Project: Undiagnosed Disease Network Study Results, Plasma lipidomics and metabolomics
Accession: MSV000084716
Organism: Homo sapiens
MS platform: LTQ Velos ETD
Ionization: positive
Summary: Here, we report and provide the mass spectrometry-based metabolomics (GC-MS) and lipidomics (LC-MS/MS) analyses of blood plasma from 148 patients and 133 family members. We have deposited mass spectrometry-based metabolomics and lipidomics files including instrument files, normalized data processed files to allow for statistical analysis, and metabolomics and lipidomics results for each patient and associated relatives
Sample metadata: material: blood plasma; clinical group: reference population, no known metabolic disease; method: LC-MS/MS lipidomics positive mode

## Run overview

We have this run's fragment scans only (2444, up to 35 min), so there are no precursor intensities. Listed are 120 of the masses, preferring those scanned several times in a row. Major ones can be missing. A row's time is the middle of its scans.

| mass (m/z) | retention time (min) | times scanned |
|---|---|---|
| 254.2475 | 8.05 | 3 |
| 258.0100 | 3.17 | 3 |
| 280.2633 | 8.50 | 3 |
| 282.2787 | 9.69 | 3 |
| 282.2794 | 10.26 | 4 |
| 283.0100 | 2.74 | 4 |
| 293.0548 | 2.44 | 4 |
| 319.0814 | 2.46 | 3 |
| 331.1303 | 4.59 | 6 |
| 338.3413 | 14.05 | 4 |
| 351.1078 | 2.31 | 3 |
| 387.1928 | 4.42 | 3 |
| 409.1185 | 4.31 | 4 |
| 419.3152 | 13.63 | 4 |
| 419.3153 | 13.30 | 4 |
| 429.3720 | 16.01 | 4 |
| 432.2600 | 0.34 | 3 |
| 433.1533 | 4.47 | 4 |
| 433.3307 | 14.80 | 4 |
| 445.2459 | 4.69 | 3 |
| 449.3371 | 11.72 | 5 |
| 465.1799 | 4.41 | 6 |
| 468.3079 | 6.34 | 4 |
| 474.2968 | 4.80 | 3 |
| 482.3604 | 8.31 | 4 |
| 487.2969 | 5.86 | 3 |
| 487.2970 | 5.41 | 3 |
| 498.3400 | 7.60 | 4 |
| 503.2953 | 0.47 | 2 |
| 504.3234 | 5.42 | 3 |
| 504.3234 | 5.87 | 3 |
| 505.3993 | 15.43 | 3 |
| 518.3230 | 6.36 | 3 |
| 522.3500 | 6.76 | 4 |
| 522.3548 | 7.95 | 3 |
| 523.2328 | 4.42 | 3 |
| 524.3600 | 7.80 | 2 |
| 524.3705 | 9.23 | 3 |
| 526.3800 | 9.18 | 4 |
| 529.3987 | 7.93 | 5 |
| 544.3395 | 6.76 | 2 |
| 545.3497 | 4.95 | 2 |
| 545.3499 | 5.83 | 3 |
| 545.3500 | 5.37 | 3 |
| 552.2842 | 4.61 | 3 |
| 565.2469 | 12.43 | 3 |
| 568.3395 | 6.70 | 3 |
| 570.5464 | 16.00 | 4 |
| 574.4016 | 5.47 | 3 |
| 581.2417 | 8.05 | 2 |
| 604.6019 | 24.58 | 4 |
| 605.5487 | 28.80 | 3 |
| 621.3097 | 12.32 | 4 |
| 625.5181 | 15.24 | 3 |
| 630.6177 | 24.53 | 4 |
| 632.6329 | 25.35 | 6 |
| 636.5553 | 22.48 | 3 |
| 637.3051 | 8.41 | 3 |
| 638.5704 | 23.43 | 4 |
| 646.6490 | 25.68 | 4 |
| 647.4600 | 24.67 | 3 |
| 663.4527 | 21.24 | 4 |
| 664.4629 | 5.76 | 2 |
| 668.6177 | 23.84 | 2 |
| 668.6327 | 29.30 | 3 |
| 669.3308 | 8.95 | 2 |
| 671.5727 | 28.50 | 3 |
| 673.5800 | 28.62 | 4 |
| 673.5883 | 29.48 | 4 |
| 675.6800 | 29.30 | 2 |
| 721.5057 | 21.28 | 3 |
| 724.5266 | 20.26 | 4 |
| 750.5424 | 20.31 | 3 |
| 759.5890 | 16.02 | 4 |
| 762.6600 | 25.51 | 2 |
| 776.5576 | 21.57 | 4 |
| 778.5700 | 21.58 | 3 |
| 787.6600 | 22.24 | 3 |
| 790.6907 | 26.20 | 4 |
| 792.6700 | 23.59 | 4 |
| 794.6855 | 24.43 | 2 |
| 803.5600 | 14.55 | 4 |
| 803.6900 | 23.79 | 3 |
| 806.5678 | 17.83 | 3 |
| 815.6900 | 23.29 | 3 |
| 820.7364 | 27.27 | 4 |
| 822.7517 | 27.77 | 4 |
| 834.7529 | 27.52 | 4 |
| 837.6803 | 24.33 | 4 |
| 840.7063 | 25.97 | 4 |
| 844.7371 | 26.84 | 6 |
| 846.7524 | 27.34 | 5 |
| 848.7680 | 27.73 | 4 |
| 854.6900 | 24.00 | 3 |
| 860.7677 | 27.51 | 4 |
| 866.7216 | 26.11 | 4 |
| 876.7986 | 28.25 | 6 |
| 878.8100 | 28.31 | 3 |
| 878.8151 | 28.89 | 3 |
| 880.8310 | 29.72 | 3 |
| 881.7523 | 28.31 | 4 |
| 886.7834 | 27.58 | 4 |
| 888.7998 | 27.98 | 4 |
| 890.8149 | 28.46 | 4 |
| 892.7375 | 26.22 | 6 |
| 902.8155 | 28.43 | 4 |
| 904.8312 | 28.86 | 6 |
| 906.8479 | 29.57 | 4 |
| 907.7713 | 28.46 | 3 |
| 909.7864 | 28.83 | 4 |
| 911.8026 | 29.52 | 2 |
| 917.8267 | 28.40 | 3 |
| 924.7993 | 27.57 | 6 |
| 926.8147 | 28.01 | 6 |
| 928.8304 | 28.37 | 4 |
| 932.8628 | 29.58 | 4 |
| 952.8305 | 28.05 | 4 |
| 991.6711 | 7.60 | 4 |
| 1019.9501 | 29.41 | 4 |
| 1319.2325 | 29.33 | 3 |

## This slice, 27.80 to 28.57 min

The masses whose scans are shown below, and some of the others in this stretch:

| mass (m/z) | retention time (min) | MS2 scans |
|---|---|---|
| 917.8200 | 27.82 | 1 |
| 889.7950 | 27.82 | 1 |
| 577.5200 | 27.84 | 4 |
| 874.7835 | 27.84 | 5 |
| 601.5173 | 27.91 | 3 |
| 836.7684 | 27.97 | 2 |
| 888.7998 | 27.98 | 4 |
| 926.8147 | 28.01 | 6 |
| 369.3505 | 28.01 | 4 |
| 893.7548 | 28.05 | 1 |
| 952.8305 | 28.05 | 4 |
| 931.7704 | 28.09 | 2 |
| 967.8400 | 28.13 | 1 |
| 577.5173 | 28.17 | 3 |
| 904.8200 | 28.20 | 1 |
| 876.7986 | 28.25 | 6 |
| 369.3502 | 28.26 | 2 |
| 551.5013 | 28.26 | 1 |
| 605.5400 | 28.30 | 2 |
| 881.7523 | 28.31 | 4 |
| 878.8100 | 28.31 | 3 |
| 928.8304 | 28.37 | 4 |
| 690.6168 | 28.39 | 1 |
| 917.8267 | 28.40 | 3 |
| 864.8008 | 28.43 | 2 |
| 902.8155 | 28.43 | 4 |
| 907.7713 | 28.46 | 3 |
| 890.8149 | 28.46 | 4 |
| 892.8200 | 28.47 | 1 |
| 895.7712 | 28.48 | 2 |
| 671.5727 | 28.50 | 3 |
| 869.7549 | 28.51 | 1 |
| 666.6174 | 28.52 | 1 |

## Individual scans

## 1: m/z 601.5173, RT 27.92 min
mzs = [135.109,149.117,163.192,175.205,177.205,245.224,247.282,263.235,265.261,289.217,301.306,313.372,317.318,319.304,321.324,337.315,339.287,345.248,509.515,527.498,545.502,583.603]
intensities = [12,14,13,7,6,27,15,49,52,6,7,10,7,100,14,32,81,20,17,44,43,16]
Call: Fragment formulas: 289.217 C19H29O2+, 149.117 C7H17O3+. Ion formula probably C39H69O4+.

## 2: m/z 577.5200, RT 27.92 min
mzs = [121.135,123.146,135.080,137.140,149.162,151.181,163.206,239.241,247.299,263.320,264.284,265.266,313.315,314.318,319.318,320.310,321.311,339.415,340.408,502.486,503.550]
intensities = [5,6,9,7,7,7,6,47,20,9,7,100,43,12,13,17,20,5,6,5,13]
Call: The ion is C37H69O4+. This scan alone may not settle the call.

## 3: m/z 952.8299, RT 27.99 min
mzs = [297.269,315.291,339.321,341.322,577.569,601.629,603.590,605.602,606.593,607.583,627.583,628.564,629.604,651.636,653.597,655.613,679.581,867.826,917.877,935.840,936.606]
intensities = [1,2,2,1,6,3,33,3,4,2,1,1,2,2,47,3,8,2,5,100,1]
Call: Ion formula probably C61H110NO6+. This scan alone may not settle the call. Much of the strong signal is not assigned to this ion.

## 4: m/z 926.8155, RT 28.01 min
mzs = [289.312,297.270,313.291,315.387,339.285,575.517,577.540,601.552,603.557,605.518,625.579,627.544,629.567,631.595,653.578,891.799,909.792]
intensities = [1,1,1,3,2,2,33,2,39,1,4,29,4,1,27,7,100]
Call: Neutral losses: NH3 to 909.792. The ion is C59H108NO6+. This scan alone may not settle the call.

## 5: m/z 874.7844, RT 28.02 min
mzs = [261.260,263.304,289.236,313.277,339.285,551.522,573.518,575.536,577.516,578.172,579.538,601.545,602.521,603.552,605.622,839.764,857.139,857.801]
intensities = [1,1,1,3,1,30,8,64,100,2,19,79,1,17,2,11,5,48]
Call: Ion formula probably C55H104NO6+.

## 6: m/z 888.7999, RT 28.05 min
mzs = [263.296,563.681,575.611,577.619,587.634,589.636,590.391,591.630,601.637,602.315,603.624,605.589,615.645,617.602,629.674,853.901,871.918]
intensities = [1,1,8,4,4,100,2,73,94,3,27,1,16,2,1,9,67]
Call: Ion formula probably C56H106NO6+.

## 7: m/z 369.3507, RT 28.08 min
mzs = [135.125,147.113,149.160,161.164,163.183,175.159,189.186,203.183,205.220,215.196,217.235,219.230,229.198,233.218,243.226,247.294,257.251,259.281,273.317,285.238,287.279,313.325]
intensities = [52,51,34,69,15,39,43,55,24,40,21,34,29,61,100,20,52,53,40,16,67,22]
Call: Ion formula probably C27H45+. This scan alone may not settle the call. Much of the strong signal is not assigned to this ion.

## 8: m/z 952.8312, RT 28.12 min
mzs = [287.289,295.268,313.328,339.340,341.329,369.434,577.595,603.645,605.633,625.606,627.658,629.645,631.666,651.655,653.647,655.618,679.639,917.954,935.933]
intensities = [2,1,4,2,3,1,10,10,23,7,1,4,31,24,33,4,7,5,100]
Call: Assigned ions: 679.639 C47H83O2+, 603.645 C42H83O+. Ion formula probably C61H110NO6+.

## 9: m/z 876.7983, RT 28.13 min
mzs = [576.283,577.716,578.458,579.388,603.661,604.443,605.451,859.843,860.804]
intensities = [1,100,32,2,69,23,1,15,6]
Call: The ion is C55H106NO6+. This scan alone may not settle the call.

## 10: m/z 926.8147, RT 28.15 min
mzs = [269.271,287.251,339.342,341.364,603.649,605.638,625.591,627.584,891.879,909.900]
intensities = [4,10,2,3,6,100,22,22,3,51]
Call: Ion formula probably C59H108NO6+. Much of the strong signal is not assigned to this ion.

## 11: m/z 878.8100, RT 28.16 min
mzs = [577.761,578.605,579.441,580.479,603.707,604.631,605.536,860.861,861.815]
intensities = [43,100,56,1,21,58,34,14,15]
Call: Ion formula probably C55H106NO6+. What was isolated is the M+2 isotope of that ion.

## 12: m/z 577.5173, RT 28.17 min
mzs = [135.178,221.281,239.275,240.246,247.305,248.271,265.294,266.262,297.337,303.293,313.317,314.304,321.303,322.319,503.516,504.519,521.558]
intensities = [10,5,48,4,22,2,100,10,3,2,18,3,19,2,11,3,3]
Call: Neutral losses: C2H2O3 to 503.516. The ion is C37H69O4+. This scan alone may not settle the call.

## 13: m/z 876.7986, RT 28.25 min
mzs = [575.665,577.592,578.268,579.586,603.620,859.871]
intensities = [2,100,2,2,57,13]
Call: Ion C55H106NO6+, likely [M+NH4]+ of C55H102O6; structure open. This scan alone may not settle the call.

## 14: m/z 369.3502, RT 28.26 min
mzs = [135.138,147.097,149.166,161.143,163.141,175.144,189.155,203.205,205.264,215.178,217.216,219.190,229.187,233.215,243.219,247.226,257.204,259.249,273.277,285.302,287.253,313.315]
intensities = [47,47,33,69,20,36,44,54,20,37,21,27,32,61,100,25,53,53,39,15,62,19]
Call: The ion is C27H45+. This scan alone may not settle the call. Much of the strong signal is not assigned to this ion.

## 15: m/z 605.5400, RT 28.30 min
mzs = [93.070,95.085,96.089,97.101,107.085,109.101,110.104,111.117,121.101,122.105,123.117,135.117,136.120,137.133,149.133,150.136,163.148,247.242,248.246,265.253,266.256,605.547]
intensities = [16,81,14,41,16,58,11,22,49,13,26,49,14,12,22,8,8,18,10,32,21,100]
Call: Low-mass fragments fit 135.117 C10H15+, 121.101 C9H13+, 109.101 C8H13+, 97.101 C7H13+, 95.085 C7H11+. Formula candidates: C41H69N2O+ 0.23.

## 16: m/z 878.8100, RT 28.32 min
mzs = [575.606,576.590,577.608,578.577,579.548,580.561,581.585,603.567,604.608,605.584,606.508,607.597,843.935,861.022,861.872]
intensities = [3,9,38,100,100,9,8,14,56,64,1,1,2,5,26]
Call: Ion formula probably C55H106NO6+. What was isolated is the M+2 isotope of that ion.

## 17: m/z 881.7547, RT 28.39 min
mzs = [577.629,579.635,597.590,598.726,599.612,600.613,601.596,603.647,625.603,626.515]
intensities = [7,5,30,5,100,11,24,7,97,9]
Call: Elutes with scan 13, and together they fit one molecule, C55H102O6, as [M+NH4]+ there and [M+Na]+ here. That would make the ion C55H102NaO6+.

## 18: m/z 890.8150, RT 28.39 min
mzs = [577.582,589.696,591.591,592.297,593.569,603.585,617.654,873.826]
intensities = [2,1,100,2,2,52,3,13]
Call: The ion is C56H108NO6+. This scan alone may not settle the call.

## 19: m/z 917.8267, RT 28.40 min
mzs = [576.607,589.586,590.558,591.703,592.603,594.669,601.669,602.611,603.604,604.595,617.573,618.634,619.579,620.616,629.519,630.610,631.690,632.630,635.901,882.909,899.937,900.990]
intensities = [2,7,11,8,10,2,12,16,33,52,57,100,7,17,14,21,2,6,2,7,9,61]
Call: Ion formula probably C57H109N2O6+. This ion alone may not settle the call.

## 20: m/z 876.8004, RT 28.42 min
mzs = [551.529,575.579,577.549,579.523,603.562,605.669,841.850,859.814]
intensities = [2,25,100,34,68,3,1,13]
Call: The ion is C55H106NO6+. This scan alone may not settle the call.

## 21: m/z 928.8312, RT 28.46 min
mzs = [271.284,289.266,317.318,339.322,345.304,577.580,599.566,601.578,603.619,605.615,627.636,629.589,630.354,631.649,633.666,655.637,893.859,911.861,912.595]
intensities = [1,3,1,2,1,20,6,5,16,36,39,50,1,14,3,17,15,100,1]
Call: The ion is C59H110NO6+. This scan alone may not settle the call.

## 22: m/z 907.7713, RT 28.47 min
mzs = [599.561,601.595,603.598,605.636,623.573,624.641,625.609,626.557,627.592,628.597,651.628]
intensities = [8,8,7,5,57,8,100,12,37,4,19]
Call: Ion formula probably C57H104NaO6+.

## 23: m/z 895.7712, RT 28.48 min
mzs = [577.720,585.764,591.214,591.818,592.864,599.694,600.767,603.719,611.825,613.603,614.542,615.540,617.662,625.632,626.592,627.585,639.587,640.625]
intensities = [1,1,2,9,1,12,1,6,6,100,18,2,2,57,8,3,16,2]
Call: The ion is C56H104NaO6+. This scan alone may not settle the call.

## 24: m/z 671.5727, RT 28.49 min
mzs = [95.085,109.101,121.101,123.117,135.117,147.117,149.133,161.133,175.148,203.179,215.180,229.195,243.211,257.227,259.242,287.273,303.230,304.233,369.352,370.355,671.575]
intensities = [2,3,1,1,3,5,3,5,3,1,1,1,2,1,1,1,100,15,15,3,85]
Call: Tentatively the lipid CE 18:2 (C45H76O2, [M+Na]+).

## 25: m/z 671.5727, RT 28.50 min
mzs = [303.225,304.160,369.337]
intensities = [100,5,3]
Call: The ion is C45H76NaO2+. This scan alone may not settle the call. Much of the strong signal is not assigned to this ion.

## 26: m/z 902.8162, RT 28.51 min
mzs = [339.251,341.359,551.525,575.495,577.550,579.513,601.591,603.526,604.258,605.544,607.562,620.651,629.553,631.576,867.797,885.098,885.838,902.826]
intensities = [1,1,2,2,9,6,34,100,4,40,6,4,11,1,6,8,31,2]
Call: The ion is C57H108NO6+.

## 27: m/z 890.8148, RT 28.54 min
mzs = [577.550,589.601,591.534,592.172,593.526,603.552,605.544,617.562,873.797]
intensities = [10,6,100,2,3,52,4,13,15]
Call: Ion formula probably C56H108NO6+.

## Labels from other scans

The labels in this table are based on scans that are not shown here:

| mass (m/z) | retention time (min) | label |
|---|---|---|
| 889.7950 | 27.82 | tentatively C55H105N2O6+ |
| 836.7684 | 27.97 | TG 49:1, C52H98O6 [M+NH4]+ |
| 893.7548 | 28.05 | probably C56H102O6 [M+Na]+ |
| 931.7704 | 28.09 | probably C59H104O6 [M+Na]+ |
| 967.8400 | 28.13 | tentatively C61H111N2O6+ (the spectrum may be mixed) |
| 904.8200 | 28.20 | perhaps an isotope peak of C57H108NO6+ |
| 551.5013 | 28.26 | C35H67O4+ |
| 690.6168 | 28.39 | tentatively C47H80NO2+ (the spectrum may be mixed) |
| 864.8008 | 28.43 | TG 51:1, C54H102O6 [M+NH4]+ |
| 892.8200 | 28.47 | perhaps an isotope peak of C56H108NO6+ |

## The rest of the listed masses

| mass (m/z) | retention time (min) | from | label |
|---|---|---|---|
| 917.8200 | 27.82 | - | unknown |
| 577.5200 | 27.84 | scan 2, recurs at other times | probably C37H69O4+ (perhaps background, or a peak's tail) |
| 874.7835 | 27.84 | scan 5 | tentatively C55H104NO6+ |
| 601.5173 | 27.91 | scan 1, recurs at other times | tentatively C39H69O4+ (perhaps background, or a peak's tail) |
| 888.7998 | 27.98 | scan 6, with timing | probably [M+NH4]+ of the molecule that gives 893.7548 (C56H102O6) |
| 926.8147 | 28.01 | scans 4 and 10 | probably C59H108NO6+ |
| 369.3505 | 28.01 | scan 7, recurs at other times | tentatively C27H45+ (the spectrum may be mixed) (perhaps background, or a peak's tail) |
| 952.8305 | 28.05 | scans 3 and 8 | tentatively C61H110NO6+ (the spectrum may be mixed) |
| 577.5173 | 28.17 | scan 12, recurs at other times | probably C37H69O4+ (perhaps background, or a peak's tail) |
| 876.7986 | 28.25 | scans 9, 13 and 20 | probably C55H102O6 [M+NH4]+ |
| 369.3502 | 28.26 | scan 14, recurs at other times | probably C27H45+ (the spectrum may be mixed) (perhaps background, or a peak's tail) |
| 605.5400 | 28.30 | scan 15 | unknown |
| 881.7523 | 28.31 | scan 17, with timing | probably [M+Na]+ of the molecule that gives 876.7986 (C55H102O6) |
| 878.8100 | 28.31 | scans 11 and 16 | perhaps an isotope peak of C55H106NO6+ |
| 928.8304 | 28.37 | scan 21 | probably C59H110NO6+ |
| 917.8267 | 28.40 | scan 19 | tentatively C57H109N2O6+ |
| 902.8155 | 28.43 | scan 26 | probably C57H108NO6+ |
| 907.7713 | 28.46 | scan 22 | tentatively C57H104NaO6+ |
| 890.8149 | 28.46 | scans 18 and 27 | probably C56H108NO6+ |
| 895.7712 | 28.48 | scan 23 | probably C56H104NaO6+ |
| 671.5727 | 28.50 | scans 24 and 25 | tentatively CE 18:2, C45H76O2 [M+Na]+ |
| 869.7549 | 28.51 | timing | probably [M+Na]+ of the molecule that gives 864.8008 (TG 51:1) |
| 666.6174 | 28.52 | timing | probably [M+NH4]+ of the molecule that gives 671.5727 (tentatively CE 18:2) |

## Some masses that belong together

- At 28.05 min, 2 masses probably come from one molecule, C56H102O6: 893.7548 [M+Na]+ and 888.7998 [M+NH4]+.
- At 28.25 min, 2 masses probably come from one molecule, C55H102O6: 876.7986 [M+NH4]+ and 881.7523 [M+Na]+.
- At 28.43 min, 2 masses probably come from one molecule, TG 51:1 (C54H102O6): 864.8008 [M+NH4]+ and 869.7549 [M+Na]+.
- At 28.50 min, 2 masses probably come from one molecule, tentatively CE 18:2 (C45H76O2): 671.5727 [M+Na]+ and 666.6174 [M+NH4]+.